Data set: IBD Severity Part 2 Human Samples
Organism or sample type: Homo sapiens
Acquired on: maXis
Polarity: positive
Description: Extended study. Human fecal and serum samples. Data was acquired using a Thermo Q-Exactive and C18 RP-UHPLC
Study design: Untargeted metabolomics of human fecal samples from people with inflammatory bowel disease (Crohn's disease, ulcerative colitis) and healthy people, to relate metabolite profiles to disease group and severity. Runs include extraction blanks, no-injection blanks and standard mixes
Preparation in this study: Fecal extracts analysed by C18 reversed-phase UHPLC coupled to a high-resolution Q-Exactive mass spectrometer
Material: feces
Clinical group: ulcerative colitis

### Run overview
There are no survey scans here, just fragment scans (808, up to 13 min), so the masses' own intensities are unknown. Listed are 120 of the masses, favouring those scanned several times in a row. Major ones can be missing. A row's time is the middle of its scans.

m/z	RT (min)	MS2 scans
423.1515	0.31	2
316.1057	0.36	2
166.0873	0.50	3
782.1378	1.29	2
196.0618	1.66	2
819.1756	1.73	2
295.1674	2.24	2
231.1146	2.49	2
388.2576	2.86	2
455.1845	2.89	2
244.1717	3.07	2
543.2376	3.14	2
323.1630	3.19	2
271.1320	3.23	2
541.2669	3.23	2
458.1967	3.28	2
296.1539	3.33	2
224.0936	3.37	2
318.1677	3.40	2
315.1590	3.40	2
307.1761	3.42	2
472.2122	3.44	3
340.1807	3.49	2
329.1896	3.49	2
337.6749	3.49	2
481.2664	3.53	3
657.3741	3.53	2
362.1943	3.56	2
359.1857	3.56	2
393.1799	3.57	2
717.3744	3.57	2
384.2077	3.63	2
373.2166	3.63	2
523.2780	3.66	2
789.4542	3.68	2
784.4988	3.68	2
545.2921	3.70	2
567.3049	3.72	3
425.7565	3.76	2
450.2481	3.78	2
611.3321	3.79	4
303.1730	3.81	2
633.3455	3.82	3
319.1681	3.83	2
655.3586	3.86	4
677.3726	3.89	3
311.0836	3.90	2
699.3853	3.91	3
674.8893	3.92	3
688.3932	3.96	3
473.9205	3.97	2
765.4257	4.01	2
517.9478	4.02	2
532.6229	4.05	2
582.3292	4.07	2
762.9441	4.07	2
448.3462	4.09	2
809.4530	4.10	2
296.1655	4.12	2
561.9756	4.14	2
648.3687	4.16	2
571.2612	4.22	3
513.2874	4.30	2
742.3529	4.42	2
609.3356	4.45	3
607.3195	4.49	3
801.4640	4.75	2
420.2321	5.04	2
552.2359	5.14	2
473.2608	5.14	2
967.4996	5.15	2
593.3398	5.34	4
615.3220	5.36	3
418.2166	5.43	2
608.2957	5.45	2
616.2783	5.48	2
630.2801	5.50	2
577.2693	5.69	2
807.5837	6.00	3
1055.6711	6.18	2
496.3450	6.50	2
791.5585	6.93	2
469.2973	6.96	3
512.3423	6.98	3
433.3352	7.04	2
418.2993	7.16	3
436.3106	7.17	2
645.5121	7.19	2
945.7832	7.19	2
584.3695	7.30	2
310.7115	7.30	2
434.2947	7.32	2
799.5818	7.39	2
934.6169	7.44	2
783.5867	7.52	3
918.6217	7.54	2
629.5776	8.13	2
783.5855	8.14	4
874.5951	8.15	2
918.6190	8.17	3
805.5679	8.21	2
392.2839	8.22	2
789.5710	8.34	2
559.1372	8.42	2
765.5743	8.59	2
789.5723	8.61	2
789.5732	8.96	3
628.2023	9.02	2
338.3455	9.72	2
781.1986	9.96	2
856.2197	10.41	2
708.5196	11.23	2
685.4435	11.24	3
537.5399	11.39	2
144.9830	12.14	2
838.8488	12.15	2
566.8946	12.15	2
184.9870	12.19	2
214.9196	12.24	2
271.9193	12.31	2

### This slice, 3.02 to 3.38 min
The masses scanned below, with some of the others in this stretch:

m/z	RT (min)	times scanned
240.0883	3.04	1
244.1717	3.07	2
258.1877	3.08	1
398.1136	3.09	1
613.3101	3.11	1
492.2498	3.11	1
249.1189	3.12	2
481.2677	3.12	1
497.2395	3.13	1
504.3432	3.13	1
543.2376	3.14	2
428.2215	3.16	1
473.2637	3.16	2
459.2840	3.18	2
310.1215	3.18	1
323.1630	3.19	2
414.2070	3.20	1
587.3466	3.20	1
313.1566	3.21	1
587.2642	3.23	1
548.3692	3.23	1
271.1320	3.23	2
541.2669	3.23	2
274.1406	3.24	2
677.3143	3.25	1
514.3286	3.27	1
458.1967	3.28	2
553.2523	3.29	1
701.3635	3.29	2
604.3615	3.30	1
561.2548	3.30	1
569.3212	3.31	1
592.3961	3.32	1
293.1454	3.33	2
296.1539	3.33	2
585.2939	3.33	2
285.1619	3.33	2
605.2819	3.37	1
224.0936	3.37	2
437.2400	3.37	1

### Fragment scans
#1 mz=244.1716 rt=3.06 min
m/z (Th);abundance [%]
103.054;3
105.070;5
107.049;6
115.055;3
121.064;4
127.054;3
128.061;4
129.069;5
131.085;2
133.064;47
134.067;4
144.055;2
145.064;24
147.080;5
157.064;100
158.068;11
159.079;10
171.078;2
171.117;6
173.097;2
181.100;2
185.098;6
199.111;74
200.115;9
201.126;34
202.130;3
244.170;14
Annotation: Ion formula C16H22NO+; adduct and structure open.
Fragment ions:
105.070 C8H9+ (C8H13NO lost)
107.049 C7H7O+ (C9H15N lost)
121.064 C8H9O+ (C8H13N lost)
129.069 C10H9+ (C6H13NO lost)
133.064 C9H9O+ (C7H13N lost)
145.064 C10H9O+ (C6H13N lost)
147.080 C10H11O+ (C6H11N lost)
157.064 C11H9O+ (C5H13N lost)
159.079 C11H11O+ (C5H11N lost)
171.117 C13H15+ (C3H7NO lost)
201.126 C14H17O+ (C2H5N lost)
244.170 precursor

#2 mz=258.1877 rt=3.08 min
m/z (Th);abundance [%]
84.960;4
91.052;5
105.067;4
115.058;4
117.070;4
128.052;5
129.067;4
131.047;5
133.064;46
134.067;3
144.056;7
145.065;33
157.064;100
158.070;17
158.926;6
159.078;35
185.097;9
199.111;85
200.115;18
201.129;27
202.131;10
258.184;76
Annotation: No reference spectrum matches. Ranked ion formulas (unconfirmed): C17H24NO+, score 0.42. Mass differences fit C3H9N to 199.111.

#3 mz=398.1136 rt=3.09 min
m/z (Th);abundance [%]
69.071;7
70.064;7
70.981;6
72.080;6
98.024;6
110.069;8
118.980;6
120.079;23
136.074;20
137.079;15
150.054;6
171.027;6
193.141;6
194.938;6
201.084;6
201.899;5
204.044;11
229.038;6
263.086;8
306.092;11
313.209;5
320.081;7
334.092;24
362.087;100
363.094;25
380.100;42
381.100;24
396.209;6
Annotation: Precursor ion composition C16H13FN9O3+; no structure assigned.
Fragment ions:
70.064 C4H8N+
98.024 CH5FNO3+
120.079 C8H10N+
150.054 C8H8NO2+
263.086 C10H11N6O3+ (C6H2FN3 lost)
334.092 C12H11FN8O3+•
362.087 C16H9FN9O+ (2 H2O lost)
363.094 C16H10FN9O+•
380.100 C16H11FN9O2+ (H2O lost)

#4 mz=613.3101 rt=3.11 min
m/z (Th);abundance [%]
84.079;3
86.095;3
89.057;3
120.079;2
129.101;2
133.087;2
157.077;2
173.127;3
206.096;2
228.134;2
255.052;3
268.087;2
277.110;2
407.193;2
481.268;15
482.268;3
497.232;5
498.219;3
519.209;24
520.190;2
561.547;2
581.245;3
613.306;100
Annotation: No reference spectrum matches. Formula: undetermined. By mass alone: 120.079 C8H10N+, 86.095 C5H12N+.

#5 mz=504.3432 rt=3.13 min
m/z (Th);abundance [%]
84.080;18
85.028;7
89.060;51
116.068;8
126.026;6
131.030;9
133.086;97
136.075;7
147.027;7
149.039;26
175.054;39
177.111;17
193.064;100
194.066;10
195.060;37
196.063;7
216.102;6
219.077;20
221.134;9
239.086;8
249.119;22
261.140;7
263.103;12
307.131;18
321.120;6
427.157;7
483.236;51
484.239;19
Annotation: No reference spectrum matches. Formula: undetermined. By mass alone: 136.075 C8H10NO+, 89.060 C4H9O2+, 85.028 C4H5O2+, 84.080 C5H10N+.

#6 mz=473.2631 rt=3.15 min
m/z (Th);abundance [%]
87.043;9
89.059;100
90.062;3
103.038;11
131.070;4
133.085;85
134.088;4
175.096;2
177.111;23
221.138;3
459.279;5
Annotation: Likely formula C20H40O12 ([M+H]+, ion C20H41O12+).
Fragment ions:
87.043 C4H7O2+
89.059 C4H9O2+
103.038 C4H7O3+
133.085 C6H13O3+
177.111 C8H17O4+

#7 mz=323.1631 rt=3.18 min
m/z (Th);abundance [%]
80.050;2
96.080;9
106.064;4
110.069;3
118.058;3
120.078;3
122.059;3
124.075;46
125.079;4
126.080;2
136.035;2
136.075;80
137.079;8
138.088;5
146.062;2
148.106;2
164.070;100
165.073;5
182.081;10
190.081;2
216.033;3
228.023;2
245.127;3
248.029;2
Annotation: Ion formula C16H23N2O5+; adduct and structure open.
Fragment ions:
96.080 C6H10N+
124.075 C7H10NO+ (C9H13NO4 lost)
136.075 C8H10NO+ (C8H13NO4 lost)
164.070 C9H10NO2+ (C7H13NO3 lost)

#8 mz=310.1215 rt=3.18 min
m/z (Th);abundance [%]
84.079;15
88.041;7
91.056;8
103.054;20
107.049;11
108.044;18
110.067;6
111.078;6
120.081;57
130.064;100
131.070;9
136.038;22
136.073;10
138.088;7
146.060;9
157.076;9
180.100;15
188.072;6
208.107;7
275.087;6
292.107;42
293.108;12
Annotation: Likely formula C17H15N3O3 ([M+H]+, ion C17H16N3O3+).
Fragment ions:
103.054 C8H7+
107.049 C7H7O+
108.044 C6H6NO+
120.081 C8H10N+ (C9H6N2O3 lost)
130.064 C9H8N+ (C8H8N2O3 lost)
136.038 C7H6NO2+ (C10H10N2O lost)
292.107 C17H14N3O2+ (H2O lost)

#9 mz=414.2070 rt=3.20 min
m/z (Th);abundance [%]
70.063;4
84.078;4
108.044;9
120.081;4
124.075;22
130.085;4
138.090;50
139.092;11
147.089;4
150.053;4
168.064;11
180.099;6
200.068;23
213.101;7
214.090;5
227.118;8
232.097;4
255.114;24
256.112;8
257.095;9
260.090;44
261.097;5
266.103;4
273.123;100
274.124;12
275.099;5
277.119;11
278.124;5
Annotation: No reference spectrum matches. Formula: undetermined. By mass alone: 138.090 C8H12NO+, 124.075 C7H10NO+, 108.044 C6H6NO+.

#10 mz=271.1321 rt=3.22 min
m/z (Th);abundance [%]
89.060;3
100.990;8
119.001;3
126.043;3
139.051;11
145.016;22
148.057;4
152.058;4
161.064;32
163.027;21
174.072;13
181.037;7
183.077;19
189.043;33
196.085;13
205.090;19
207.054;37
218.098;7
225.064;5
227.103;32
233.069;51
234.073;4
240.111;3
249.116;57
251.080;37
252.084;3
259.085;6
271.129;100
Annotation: Reads as calcium adduct ion (CaC9H24N2O3Na+).

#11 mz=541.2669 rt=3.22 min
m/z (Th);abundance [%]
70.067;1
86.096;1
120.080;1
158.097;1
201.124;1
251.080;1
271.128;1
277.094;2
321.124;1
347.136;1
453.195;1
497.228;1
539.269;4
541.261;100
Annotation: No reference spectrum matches. Formula: undetermined. By mass alone: 120.080 C8H10N+, 86.096 C5H12N+.

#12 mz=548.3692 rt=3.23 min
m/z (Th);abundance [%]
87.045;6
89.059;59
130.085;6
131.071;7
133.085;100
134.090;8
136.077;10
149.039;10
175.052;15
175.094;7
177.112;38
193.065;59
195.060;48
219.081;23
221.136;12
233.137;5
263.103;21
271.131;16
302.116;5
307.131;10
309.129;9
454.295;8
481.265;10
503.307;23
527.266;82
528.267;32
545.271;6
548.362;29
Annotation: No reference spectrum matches. Formula: undetermined. By mass alone: 133.085 C6H13O3+, 89.059 C4H9O2+.

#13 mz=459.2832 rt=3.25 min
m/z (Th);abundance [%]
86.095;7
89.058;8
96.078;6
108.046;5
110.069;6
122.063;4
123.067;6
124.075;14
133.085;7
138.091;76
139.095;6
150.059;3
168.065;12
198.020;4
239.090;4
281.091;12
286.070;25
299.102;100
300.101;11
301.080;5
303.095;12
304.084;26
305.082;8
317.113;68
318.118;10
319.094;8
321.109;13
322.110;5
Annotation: Ion formula C20H43O11+; adduct and structure open. A better scan would help confirm this. Much of the strong signal is not assigned to this ion.

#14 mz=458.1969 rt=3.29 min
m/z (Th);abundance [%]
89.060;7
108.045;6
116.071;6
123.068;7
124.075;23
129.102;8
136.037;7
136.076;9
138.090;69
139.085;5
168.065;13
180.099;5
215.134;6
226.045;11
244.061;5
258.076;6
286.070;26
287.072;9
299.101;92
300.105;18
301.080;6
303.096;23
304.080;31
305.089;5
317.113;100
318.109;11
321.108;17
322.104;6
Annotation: Best ion formula, uncertain: C23H28N3O7+.
Fragment ions:
89.060 C4H9O2+
124.075 C7H10NO+
129.102 C6H13N2O+
136.076 C8H10NO+
138.090 C8H12NO+
139.085 C7H11N2O+
168.065 C8H10NO3+
226.045 C8H8N3O5+
286.070 C15H12NO5+ (C8H16N2O2 lost)
299.101 C16H15N2O4+ (C7H13NO3 lost)
301.080 C15H13N2O5+ (C8H15NO2 lost)
303.096 C15H15N2O5+ (C8H13NO2 lost)
304.080 C15H14NO6+ (C8H14N2O lost)
318.109 C17H18O6+•
321.108 C18H15N3O3+•
322.104 C19H16NO4+ (C4H12N2O3 lost)

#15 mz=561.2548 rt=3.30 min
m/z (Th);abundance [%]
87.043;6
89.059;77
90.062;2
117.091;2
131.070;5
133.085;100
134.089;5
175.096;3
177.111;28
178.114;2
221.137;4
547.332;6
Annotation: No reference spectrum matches. Formula: undetermined. By mass alone: 133.085 C6H13O3+, 89.059 C4H9O2+, 87.043 C4H7O2+.

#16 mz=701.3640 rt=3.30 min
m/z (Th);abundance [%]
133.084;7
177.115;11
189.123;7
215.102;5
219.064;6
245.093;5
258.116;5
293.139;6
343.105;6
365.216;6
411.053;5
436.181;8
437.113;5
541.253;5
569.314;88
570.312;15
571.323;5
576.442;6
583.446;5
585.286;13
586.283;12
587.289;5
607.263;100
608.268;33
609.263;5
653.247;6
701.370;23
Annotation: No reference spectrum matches. Ranked ion formulas (unconfirmed): C37H51F2N4O5S+, score 0.16.

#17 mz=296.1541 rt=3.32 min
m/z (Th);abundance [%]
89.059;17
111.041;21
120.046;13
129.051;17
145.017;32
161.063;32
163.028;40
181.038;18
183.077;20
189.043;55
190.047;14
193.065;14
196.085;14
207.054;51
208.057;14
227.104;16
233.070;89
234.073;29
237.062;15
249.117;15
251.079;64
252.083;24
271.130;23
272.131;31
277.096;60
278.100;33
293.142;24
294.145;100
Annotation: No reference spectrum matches. Formula: undetermined. By mass alone: 89.059 C4H9O2+.

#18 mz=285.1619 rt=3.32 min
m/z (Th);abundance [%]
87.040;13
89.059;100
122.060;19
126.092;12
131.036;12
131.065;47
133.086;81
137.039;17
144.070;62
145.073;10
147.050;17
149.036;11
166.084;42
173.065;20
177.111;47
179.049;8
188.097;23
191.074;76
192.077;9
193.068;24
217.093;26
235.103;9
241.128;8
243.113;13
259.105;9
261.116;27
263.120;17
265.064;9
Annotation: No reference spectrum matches. Formula: undetermined. By mass alone: 122.060 C7H8NO+, 89.059 C4H9O2+.

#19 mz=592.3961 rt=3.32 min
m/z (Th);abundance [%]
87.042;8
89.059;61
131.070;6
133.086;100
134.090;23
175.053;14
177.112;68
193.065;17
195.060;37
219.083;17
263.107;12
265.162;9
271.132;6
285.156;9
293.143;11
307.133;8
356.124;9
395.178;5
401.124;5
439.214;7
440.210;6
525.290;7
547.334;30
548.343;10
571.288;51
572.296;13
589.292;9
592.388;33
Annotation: Likely formula C26H54O13 ([M+NH4]+, ion C26H58NO13+).
Candidates for C26H54O13 [M+NH4]+, with the chance of each:
0.47 OCCOCCOCCOCCOCCOCCCCOCCOCCOCCOCCOCCOCCO
0.53 not listed
Fragment ions:
89.059 C4H9O2+
131.070 C6H11O3+
133.086 C6H13O3+
177.112 C8H17O4+
265.162 C12H25O6+
271.132 C17H19O3+
592.388 precursor

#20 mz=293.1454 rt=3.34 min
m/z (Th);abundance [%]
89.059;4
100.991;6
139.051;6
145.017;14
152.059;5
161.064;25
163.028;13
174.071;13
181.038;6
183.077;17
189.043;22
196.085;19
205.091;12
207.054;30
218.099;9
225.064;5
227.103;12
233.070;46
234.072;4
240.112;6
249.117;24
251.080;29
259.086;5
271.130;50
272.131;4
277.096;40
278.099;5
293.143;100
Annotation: Reads as calcium adduct ion (CaC15H25O3+).

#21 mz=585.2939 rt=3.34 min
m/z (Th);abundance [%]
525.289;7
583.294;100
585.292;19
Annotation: Best ion formula, uncertain: C24H50KO13+. Another ion of the same compound would help confirm this. Much of the strong signal is not assigned to this ion.

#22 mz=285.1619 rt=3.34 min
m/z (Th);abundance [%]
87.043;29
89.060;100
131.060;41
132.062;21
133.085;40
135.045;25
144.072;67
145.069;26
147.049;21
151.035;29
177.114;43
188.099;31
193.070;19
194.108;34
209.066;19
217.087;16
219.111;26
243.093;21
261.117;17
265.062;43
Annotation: Best ion formula, uncertain: C17H21N2O2+. Another ion of the same compound would help confirm this. Much of the strong signal is not assigned to this ion.

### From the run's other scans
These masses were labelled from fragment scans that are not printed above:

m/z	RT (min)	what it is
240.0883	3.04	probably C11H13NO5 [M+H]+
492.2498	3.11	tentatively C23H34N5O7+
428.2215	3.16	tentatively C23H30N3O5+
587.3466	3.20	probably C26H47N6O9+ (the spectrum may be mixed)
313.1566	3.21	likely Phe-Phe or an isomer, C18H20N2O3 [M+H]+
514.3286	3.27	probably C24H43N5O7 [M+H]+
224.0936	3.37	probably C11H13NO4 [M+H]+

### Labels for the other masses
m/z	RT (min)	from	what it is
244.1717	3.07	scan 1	C16H22NO+
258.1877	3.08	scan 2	unassigned
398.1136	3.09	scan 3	C16H13FN9O3+
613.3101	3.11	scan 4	unassigned
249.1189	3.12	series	probably an ethoxylated polymer, in a series 44.026 Da apart in neutral mass
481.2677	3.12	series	probably an ethoxylated polymer, in a series 44.026 Da apart in neutral mass
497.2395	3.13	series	probably an ethoxylated polymer, in a series 44.026 Da apart in neutral mass
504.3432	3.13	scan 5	unassigned
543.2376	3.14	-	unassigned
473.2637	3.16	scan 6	probably C20H40O12 [M+H]+
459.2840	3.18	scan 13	probably C20H43O11+ (the spectrum may be mixed)
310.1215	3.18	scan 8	probably C17H15N3O3 [M+H]+
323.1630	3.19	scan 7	C16H23N2O5+
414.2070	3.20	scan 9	unassigned
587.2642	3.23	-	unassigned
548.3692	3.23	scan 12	unassigned
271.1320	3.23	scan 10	probably a calcium adduct ion, in a PEG-type series, so probably a contaminant
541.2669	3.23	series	probably an ethoxylated polymer, in a series 44.026 Da apart in neutral mass
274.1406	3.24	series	probably an ethoxylated polymer, in a series 44.026 Da apart in neutral mass
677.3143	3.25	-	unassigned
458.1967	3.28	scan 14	tentatively C23H28N3O7+
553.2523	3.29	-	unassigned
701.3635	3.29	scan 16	unassigned
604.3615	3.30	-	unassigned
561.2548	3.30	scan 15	unassigned
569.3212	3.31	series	probably an ethoxylated polymer, in a series 44.026 Da apart in neutral mass
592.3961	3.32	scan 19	probably C26H54O13 [M+NH4]+
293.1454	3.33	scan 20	probably a calcium adduct ion, in a PEG-type series, so probably a contaminant
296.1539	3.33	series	probably an ethoxylated polymer, in a series 44.026 Da apart in neutral mass
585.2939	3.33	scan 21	tentatively C24H50KO13+ (the spectrum may be mixed), in a PEG-type series, so probably a contaminant
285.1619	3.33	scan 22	tentatively C17H21N2O2+ (the spectrum may be mixed)
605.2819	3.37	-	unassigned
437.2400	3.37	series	probably an ethoxylated polymer, in a series 44.026 Da apart in neutral mass